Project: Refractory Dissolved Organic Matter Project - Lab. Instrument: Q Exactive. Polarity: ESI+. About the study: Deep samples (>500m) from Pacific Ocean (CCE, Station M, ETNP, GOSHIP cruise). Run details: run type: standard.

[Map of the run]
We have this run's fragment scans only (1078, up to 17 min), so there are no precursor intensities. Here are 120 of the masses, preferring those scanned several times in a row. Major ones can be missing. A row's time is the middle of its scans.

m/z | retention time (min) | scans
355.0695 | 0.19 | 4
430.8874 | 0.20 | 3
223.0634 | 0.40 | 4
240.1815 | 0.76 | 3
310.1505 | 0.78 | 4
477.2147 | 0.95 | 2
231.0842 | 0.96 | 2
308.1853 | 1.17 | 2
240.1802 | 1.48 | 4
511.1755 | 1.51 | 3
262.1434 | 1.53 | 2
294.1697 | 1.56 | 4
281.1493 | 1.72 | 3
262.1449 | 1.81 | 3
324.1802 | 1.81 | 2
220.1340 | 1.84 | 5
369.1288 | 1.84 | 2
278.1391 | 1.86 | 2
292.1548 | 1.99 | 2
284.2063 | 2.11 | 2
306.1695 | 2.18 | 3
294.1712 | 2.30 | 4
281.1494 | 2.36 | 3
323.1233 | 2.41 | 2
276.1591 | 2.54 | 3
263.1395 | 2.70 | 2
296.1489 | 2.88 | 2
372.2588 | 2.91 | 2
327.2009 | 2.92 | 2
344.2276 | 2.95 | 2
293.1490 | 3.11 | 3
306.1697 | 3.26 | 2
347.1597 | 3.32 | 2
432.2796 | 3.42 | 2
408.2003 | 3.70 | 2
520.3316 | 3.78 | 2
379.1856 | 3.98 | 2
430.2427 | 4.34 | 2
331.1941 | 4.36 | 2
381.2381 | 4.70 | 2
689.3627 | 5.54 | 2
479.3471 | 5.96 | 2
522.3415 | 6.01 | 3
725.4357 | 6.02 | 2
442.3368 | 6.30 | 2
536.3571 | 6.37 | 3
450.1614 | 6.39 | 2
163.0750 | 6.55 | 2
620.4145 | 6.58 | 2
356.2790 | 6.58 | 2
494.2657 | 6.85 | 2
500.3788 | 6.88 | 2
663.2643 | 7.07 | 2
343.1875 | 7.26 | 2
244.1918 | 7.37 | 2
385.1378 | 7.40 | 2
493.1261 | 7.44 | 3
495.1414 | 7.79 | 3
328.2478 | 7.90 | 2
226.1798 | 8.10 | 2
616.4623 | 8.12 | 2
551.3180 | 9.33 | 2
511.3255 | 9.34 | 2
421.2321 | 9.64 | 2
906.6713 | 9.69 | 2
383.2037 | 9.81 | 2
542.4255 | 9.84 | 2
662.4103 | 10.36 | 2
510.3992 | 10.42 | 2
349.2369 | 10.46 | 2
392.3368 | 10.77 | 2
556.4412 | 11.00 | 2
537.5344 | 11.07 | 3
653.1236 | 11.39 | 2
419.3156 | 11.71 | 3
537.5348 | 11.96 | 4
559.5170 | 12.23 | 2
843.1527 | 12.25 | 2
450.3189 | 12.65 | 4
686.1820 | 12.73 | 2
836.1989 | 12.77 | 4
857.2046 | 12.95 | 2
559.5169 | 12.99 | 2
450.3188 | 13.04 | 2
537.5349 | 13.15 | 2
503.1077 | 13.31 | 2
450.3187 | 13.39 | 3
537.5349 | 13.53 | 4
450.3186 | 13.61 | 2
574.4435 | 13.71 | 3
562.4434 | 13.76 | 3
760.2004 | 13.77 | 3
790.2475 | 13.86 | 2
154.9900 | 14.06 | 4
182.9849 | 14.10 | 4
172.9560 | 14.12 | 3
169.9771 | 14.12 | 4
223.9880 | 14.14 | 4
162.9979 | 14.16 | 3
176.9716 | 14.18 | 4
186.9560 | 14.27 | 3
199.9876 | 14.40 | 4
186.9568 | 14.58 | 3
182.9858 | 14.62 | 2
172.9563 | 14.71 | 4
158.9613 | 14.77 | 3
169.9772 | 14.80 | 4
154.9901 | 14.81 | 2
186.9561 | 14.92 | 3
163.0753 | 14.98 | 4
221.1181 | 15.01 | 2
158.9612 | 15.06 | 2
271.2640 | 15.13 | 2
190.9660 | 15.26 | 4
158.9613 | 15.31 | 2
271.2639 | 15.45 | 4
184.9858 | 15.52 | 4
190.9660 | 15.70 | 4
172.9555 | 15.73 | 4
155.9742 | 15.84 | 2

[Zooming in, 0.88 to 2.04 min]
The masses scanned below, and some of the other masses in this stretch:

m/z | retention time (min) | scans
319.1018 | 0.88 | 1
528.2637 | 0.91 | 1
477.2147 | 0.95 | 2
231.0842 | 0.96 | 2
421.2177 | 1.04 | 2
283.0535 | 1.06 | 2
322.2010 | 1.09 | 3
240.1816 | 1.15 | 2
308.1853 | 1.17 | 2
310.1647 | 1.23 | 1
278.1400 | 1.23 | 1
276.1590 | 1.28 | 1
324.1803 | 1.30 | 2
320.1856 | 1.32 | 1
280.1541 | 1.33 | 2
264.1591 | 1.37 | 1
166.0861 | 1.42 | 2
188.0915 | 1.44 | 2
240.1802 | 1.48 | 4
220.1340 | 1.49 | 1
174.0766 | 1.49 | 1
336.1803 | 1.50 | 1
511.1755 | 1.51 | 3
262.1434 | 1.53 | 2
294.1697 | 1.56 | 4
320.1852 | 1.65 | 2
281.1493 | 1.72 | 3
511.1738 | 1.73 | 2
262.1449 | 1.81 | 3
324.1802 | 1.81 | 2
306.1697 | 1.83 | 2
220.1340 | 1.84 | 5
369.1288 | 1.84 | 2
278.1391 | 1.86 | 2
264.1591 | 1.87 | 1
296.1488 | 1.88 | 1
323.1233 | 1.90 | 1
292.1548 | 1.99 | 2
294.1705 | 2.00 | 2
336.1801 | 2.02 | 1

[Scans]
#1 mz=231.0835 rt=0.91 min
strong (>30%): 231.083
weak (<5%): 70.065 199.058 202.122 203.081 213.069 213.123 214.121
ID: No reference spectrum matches. No formula scored well. Losses from the precursor: CH4O to 199.058. By mass alone: 70.065 C4H8N+.

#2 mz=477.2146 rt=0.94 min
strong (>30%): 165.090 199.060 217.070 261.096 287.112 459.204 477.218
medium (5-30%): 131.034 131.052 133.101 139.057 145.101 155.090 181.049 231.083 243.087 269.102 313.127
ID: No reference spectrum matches. Ranked ion formulas (unconfirmed): C22H37O9S+ 0.20. Losses from the precursor: H2O to 459.204. By mass alone: 145.101 C11H13+, 133.101 C10H13+, 131.034 C5H7O4+.

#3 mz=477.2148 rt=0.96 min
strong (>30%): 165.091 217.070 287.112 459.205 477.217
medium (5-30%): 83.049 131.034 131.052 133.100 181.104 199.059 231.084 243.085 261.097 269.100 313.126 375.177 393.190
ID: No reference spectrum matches. Ranked ion formulas (unconfirmed): C22H37O9S+ 0.25. By mass alone: 133.100 C10H13+, 131.034 C5H7O4+, 83.049 C5H7O+.

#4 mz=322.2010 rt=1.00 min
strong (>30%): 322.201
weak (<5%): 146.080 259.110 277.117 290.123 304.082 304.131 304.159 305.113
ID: Likely formula C18H27NO4 ([M+H]+, ion C18H28NO4+).

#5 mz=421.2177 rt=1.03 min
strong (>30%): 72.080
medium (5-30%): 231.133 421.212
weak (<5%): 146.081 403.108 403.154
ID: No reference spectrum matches. Ranked ion formulas (unconfirmed): C18H33N2O9+ 0.43. By mass alone: 72.080 C4H10N+.

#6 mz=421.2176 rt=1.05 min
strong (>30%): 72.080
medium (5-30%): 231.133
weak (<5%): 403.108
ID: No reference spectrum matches. Ranked ion formulas (unconfirmed): C18H33N2O9+ 0.57. Assuming C18H33N2O9+: fragments: 231.133 C10H19N2O4+, 72.080 C4H10N+.

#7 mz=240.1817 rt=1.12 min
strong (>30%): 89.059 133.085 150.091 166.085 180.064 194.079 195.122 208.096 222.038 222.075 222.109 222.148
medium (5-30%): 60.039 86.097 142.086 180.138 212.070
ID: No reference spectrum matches. No formula scored well.

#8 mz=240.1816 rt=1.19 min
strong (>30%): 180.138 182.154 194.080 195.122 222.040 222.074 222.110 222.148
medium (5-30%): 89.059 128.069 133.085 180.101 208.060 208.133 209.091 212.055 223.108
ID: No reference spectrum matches. No formula scored well.

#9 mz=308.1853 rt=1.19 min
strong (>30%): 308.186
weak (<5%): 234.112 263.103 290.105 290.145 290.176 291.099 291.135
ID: Ion formula probably C17H26NO4+.

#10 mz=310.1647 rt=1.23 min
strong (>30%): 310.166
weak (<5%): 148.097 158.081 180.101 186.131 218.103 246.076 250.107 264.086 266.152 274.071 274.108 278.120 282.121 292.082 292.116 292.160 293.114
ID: Ion formula probably C16H24NO5+. Another ion of the same compound would help confirm this.

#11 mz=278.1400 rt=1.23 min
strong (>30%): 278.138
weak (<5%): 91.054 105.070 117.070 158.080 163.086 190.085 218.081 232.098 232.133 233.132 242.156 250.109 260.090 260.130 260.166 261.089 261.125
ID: Ion formula probably C15H20NO4+.

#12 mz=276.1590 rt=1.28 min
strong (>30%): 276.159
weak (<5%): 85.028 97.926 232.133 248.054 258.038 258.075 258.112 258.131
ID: Likely formula C16H21NO3 ([M+H]+, ion C16H22NO3+).

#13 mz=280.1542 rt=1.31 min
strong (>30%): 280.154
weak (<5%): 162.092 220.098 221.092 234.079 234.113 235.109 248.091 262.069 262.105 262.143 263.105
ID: Ion formula probably C15H22NO4+. Another ion of the same compound would help confirm this.

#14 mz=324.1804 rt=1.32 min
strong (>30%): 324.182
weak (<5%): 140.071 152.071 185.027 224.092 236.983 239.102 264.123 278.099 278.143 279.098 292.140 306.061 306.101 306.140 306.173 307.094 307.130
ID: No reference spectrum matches. No formula scored well. By mass alone: 140.071 C7H10NO2+.

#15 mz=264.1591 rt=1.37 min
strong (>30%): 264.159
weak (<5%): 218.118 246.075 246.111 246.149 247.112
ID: Likely formula C15H21NO3 ([M+H]+, ion C15H22NO3+).

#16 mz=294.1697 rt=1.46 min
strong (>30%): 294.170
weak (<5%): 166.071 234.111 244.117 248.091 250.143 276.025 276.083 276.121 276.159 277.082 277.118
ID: Reads as metal adduct ion. A better scan would help confirm this. Confidence 0.70.

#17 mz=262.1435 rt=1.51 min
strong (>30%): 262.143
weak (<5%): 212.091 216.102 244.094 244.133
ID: Likely formula C15H19NO3 ([M+H]+, ion C15H20NO3+).

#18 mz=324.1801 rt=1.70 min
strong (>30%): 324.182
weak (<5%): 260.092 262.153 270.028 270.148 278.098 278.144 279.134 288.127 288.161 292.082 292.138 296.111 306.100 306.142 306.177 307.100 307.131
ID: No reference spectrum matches. No formula scored well. Losses from the precursor: 3 H2O to 270.148.

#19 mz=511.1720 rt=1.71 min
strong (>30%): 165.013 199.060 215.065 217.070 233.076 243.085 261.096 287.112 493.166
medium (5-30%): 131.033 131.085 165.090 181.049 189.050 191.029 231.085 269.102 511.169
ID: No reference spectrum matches. No formula scored well. By mass alone: 131.085 C10H11+, 131.033 C5H7O4+.

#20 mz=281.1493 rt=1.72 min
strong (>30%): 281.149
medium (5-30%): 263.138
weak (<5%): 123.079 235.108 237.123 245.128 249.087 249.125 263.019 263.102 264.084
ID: Ion formula probably C14H21N2O4+. Another ion of the same compound would help confirm this. Confidence 0.69.
Peaks:
  237.123 = C12H17N2O3+ loss of C2H4O
  245.128 = C14H17N2O2+ loss of 2 H2O
  263.138 = C14H19N2O3+ loss of H2O
  281.149 = C14H21N2O4+ (precursor)

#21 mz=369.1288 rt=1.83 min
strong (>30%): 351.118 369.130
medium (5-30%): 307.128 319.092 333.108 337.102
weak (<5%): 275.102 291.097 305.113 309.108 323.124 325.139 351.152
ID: Likely formula C16H20N2O8 ([M+H]+, ion C16H21N2O8+). Confidence 0.86. Likely class: Carboxylic acids and derivatives.
Peaks:
  275.102 = C14H15N2O4+ loss of C2H6O4
  307.128 = C15H19N2O5+ loss of CH2O3
  319.092 = C15H15N2O6+
  333.108 = C16H17N2O6+ loss of 2 H2O
  337.102 = C15H17N2O7+ loss of CH4O
  351.118 = C16H19N2O7+ loss of H2O
  369.130 = C16H21N2O8+ (precursor)

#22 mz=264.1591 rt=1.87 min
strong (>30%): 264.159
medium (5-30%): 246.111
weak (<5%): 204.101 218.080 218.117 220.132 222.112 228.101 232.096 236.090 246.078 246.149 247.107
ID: Ion formula probably C15H22NO3+. The call may need more than this one scan.

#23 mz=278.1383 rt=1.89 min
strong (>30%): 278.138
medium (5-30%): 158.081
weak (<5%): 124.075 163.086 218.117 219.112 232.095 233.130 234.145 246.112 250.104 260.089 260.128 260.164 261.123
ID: Ion formula probably C15H20NO4+. A better scan would help confirm this.

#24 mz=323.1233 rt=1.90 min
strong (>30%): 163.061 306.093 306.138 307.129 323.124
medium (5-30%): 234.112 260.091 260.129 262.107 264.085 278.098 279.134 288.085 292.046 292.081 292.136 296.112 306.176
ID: The ion is C15H19N2O6+. A better scan would help confirm this.

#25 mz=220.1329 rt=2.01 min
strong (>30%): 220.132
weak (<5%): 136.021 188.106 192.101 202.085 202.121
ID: Likely formula C13H17NO2 ([M+H]+, ion C13H18NO2+).

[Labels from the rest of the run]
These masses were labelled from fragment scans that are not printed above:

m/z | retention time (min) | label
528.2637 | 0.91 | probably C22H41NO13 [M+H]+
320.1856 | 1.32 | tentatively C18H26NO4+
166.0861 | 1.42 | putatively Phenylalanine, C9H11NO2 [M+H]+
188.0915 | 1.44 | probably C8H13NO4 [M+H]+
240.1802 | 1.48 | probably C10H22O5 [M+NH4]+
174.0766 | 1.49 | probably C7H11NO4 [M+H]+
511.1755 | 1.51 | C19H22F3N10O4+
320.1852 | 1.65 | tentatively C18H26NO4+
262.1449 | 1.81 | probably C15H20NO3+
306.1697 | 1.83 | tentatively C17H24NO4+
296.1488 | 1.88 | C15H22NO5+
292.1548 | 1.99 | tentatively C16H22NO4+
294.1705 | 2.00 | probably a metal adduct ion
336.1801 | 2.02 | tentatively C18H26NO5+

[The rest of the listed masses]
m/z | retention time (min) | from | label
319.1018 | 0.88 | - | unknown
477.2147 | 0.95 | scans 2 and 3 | unknown
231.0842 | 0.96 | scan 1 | unknown
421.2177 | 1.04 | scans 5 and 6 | unknown
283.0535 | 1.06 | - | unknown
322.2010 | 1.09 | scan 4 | probably C18H27NO4 [M+H]+
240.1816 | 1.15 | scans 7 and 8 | unknown
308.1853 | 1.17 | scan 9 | tentatively C17H26NO4+
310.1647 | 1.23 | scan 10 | tentatively C16H24NO5+
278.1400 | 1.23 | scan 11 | tentatively C15H20NO4+
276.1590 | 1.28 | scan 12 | probably C16H21NO3 [M+H]+
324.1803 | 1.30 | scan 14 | unknown
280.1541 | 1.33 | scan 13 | tentatively C15H22NO4+
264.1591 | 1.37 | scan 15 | probably C15H21NO3 [M+H]+
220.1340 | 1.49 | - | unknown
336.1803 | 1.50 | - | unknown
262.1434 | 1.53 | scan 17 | probably C15H19NO3 [M+H]+
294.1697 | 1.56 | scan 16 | probably a metal adduct ion
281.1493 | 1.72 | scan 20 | tentatively C14H21N2O4+
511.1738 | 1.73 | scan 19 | unknown
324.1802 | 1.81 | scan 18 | unknown
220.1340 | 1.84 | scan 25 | probably C13H17NO2 [M+H]+
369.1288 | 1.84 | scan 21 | probably C16H20N2O8 [M+H]+
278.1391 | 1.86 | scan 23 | tentatively C15H20NO4+
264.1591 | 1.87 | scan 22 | tentatively C15H22NO3+
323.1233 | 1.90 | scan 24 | probably C15H19N2O6+